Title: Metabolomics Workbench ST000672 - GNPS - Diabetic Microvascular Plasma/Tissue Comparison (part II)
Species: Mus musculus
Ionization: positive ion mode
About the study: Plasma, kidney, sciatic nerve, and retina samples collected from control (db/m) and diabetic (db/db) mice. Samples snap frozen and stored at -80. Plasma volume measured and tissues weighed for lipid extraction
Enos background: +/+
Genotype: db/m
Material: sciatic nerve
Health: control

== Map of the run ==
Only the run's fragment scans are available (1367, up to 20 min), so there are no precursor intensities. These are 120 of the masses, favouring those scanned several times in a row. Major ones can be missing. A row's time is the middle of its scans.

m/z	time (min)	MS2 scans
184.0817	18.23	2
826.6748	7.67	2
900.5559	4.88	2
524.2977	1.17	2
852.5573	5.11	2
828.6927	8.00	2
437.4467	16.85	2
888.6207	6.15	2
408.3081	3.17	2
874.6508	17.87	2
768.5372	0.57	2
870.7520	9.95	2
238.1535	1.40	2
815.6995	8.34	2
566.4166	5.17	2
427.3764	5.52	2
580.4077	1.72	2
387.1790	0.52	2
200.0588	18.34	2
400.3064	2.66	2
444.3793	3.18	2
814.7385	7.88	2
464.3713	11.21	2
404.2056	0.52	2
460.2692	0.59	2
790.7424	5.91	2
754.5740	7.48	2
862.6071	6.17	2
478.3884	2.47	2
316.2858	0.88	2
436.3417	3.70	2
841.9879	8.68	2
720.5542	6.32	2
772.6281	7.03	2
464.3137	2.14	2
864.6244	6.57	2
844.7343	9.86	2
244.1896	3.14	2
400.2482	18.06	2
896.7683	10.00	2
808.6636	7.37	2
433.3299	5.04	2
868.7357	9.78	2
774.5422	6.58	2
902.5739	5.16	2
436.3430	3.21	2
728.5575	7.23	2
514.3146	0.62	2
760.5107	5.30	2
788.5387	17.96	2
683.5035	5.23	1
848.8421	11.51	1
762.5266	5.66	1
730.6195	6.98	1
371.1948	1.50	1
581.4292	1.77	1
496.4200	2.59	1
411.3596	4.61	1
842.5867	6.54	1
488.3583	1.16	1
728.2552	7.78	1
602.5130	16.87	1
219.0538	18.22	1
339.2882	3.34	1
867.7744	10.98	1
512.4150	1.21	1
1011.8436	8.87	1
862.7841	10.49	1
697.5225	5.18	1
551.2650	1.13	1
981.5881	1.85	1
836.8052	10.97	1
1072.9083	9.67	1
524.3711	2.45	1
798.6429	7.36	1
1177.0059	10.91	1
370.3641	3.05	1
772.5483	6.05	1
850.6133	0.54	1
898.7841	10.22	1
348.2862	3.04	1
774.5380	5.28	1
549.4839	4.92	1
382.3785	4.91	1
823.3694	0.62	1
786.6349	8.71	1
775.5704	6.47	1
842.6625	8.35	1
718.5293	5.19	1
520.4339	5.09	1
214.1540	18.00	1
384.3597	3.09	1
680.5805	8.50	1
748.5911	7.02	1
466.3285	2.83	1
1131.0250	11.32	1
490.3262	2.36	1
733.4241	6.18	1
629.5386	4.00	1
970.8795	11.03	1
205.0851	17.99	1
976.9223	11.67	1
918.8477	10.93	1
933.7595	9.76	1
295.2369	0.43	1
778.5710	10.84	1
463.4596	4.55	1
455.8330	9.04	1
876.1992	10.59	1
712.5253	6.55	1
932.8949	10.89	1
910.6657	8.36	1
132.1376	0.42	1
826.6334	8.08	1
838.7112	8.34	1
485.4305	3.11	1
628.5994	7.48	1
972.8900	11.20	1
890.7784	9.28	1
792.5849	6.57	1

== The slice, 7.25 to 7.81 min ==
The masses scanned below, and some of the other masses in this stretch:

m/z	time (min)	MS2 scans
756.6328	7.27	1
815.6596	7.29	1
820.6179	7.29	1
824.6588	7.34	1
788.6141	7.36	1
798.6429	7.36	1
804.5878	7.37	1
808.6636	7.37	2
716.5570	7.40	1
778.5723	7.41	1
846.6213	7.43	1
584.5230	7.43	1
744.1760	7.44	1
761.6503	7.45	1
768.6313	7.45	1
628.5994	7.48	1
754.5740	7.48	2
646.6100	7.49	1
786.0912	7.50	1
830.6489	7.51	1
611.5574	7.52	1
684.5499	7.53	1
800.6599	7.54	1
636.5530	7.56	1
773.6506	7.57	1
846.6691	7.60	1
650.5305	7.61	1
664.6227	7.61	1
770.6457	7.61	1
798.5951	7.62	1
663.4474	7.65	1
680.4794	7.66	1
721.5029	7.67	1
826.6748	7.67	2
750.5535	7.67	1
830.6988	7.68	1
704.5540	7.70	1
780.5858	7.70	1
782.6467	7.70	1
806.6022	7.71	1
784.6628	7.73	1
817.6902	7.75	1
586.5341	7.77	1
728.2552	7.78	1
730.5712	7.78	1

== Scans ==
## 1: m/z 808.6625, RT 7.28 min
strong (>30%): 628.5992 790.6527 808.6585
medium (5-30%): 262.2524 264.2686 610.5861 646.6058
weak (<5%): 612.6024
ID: Losses from the precursor: H2O to 790.6527, C6H12O6 to 628.5992. No confident formula. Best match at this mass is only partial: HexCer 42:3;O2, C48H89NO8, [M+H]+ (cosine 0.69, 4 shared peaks).

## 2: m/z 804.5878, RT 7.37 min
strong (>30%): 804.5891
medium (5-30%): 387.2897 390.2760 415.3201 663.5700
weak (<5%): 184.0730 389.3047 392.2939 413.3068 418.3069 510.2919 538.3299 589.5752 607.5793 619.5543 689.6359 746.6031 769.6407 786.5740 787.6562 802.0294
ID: Tentatively the lipid PE O-42:7 (C47H82NO7P, [M+H]+).
Peaks: 387.2897 C25H39O3+; 390.2760 C20H41NO4P+; 415.3201 C27H43O3+; 418.3069 C22H45NO4P+; 538.3299 C29H49NO6P+; 607.5793 C43H75O+; 663.5700 C45H75O3+; 786.5740 C47H81NO6P+ loss of H2O; 804.5891 C47H83NO7P+ (precursor)

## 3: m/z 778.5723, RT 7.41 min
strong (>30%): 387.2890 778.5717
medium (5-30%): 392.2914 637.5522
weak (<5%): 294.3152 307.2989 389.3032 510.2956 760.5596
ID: Tentatively the lipid PE O-40:6 (C45H80NO7P, [M+H]+).
Peaks: 387.2890 C25H39O3+; 392.2914 C20H43NO4P+; 510.2956 C27H45NO6P+; 760.5596 C45H79NO6P+ loss of H2O; 778.5717 C45H81NO7P+ (precursor)

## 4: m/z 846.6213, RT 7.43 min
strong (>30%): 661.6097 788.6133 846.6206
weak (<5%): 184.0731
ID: Likely formula C46H88NO10P ([M+H]+, ion C46H89NO10P+). Class: Glycerophospholipids.
Peaks: 184.0731 C5H15NO4P+; 661.6097 C43H81O4+; 788.6133 C44H87NO8P+ loss of C2H2O2; 846.6206 C46H89NO10P+ (precursor)

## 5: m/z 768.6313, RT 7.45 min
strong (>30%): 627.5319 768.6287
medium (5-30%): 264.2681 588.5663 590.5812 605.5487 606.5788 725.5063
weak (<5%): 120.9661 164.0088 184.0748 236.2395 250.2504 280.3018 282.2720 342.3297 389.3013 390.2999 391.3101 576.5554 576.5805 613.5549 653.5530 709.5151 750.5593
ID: Losses from the precursor: C6H10O5 to 606.5788, C6H12O6 to 588.5663. No confident formula. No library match.

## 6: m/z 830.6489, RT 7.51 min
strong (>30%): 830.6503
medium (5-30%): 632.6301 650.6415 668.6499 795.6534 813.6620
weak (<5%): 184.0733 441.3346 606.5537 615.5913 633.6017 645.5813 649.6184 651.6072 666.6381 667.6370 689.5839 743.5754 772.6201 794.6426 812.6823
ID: Probably HexCer 42:3;O2, C48H89NO8, as [M+Na]+. This ion alone may not settle the call.
Peaks: 615.5913 C38H79O5+; 650.6415 C42H84NO3+; 668.6499 C42H86NO4+; 830.6503 C48H89NNaO8+ (precursor)

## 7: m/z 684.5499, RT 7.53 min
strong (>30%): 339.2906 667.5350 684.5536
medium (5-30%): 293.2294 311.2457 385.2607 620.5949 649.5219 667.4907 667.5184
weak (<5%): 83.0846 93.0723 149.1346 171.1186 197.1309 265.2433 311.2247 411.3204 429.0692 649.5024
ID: Best ion formula, uncertain: C43H74NO5+.
Peaks: 339.2906 C21H39O3+; 385.2607 C24H35NO3+•; 649.5219 C43H69O4+ loss of H2O + NH3; 684.5536 C43H74NO5+ (precursor)

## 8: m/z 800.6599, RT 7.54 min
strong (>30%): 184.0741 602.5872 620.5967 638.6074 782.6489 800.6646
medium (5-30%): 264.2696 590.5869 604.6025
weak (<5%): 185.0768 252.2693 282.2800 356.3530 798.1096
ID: Level 4: C46H89NO9 | [M+H]+.
Peaks: 264.2696 C18H34N+; 282.2800 C18H36NO+; 356.3530 C22H46NO2+; 590.5869 C39H76NO2+; 602.5872 C40H76NO2+; 604.6025 C40H78NO2+; 620.5967 C40H78NO3+; 638.6074 C40H80NO4+; 782.6489 C46H88NO8+ loss of H2O; 800.6646 C46H90NO9+ (precursor)

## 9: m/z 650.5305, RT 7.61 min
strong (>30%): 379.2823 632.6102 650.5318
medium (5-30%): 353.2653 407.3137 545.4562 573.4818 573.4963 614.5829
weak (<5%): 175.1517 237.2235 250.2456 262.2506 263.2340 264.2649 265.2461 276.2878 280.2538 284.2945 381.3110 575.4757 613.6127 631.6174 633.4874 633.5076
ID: Best ion formula, uncertain: C39H72NO6+.

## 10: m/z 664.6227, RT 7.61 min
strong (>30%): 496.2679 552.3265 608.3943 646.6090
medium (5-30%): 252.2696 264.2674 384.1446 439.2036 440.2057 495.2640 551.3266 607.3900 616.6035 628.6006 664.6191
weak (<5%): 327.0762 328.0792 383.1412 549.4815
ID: Best ion formula, uncertain: C42H82NO4+.

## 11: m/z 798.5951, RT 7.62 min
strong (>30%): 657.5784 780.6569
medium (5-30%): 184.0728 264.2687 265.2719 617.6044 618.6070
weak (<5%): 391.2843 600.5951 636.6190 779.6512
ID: Composition C45H85NO8P+; not identified further. Class: Glycerophospholipids.
Peaks: 184.0728 C5H15NO4P+; 264.2687 C18H34N+; 657.5784 C43H77O4+

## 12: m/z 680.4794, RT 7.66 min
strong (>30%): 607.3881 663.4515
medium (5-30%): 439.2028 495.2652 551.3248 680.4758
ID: Likely Tris(2,4-di-tert-butylphenyl)phosphate, CC(C)(C)c1ccc(OP(=O)(Oc2ccc(C(C)(C)C)cc2C(C)(C)C)Oc2ccc(C(C)(C)C)cc2C(C)(C)C)c(C(C)(C)C)c1 or a close isomer (C42H63O4P, [M+NH4]+). Class: Organic phosphoric acids and derivatives.
Peaks: 439.2028 C26H32O4P+; 495.2652 C30H40O4P+; 551.3248 C34H48O4P+; 607.3881 C38H56O4P+ loss of C4H11N; 663.4515 C42H64O4P+ loss of NH3; 680.4758 C42H67NO4P+ (precursor)
Ranked candidates for C42H63O4P [M+NH4]+: Tris(2,4-di-tert-butylphenyl)phosphate, CC(C)(C)c1ccc(OP(=O)(Oc2ccc(C(C)(C)C)cc2C(C)(C)C)Oc2ccc(C(C)(C)C)cc2C(C)(C)C)c(C(C)(C)C)c1 (36%); tris(3,5-ditert-butylphenyl) phosphate, CC(C)(C)c1cc(OP(=O)(Oc2cc(C(C)(C)C)cc(C(C)(C)C)c2)Oc2cc(C(C)(C)C)cc(C(C)(C)C)c2)cc(C(C)(C)C)c1 (4%); not listed (60%)

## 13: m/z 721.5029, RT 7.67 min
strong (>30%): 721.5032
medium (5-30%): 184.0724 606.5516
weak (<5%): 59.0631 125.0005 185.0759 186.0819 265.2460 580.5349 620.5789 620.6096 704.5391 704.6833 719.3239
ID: Best ion formula, uncertain: C44H70N2O4P+. This ion alone may not settle the call.

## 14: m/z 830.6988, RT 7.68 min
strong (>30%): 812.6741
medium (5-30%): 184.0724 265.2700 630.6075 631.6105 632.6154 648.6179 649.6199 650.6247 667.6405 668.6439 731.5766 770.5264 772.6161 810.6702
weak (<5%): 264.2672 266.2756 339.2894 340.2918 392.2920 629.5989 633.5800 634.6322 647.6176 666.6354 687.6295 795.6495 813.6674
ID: Tentatively the lipid HexCer 42:1;O3 (C48H93NO9, [M+H]+). What was isolated is the M+2 isotope of that ion.

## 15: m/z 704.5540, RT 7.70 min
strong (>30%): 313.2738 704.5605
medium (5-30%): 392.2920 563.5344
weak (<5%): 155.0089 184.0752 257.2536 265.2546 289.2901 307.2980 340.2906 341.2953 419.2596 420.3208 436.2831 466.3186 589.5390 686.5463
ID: Composition C39H79NO7P+; not identified further. Class: Glycerophospholipids.
Peaks: 184.0752 C12H10NO+; 313.2738 C19H37O3+; 392.2920 C20H43NO4P+; 420.3208 C22H47NO4P+; 436.2831 C21H43NO6P+; 704.5605 C39H79NO7P+ (precursor)

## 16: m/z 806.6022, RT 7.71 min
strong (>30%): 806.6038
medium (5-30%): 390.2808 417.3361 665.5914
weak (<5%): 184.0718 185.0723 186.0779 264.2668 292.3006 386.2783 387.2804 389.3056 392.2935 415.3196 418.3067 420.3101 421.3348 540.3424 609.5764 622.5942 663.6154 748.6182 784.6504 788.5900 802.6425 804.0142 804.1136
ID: Likely formula C47H84NO7P ([M+H]+, ion C47H85NO7P+). Class: Glycerophospholipids.
Peaks: 264.2668 C18H34N+; 292.3006 C20H38N+; 389.3056 C25H41O3+; 390.2808 C27H36NO+; 415.3196 C27H43O3+; 417.3361 C27H45O3+; 418.3067 C22H45NO4P+; 420.3101 C25H42NO4+; 540.3424 C29H51NO6P+; 788.5900 C47H83NO6P+ loss of H2O; 806.6038 C47H85NO7P+ (precursor)

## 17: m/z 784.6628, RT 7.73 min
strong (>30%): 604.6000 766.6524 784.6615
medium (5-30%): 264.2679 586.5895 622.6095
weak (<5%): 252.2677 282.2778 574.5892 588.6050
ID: Composition C46H90NO8+; not identified further. Class: Sphingolipids.
Peaks: 264.2679 C18H34N+; 586.5895 C40H76NO+; 604.6000 C40H78NO2+; 622.6095 C40H80NO3+; 766.6524 C46H88NO7+ loss of H2O; 784.6615 C46H90NO8+ (precursor)

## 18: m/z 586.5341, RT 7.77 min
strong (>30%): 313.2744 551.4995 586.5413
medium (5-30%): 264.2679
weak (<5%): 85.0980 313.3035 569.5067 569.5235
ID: Best ion formula, uncertain: C35H72NO5+.
Peaks: 264.2679 C18H34N+; 313.2744 C19H37O3+; 551.4995 C35H67O4+ loss of H2O + NH3; 586.5413 C35H72NO5+ (precursor)

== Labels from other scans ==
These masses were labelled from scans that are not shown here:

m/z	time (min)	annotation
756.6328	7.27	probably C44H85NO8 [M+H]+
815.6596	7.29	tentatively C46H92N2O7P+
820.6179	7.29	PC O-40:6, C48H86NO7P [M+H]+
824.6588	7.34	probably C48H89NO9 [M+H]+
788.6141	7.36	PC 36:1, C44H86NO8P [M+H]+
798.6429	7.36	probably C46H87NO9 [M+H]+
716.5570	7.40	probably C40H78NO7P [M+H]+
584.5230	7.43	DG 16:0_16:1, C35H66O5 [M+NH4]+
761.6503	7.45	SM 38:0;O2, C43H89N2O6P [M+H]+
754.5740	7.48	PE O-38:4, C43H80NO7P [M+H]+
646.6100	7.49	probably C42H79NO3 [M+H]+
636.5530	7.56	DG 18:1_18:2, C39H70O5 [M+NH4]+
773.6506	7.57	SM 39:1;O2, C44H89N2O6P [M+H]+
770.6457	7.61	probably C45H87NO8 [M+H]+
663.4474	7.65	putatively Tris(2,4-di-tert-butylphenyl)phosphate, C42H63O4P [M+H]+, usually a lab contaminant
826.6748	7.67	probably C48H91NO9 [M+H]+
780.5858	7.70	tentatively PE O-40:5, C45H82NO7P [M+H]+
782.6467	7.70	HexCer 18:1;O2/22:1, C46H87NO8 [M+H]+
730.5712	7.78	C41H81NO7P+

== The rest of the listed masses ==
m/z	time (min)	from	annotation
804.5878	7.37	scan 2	tentatively PE O-42:7, C47H82NO7P [M+H]+
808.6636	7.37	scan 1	no label
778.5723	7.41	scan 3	tentatively PE O-40:6, C45H80NO7P [M+H]+
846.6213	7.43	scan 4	probably C46H88NO10P [M+H]+
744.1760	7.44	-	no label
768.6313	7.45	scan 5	no label
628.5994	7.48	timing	probably [M+H-H2O]+ of the molecule that gives 646.6100 (C42H79NO3)
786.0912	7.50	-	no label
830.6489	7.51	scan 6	likely HexCer 42:3;O2, C48H89NO8 [M+Na]+
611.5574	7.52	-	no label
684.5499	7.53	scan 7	tentatively C43H74NO5+
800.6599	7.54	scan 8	probably C46H89NO9 [M+H]+
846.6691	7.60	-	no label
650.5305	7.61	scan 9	tentatively C39H72NO6+
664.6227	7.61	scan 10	tentatively C42H82NO4+
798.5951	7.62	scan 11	C45H85NO8P+
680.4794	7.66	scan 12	likely Tris(2,4-di-tert-butylphenyl)phosphate or an isomer, C42H63O4P [M+NH4]+, usually a lab contaminant
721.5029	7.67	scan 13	tentatively C44H70N2O4P+
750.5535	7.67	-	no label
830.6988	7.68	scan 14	perhaps an isotope peak of C48H94NO9+
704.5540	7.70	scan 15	C39H79NO7P+
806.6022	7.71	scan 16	probably C47H84NO7P [M+H]+
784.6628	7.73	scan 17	C46H90NO8+
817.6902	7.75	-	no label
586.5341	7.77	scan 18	tentatively C35H72NO5+
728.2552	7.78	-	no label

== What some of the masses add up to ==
- At 7.49 min, 2 masses probably come from one molecule, C42H79NO3: 646.6100 [M+H]+ and 628.5994 [M+H-H2O]+.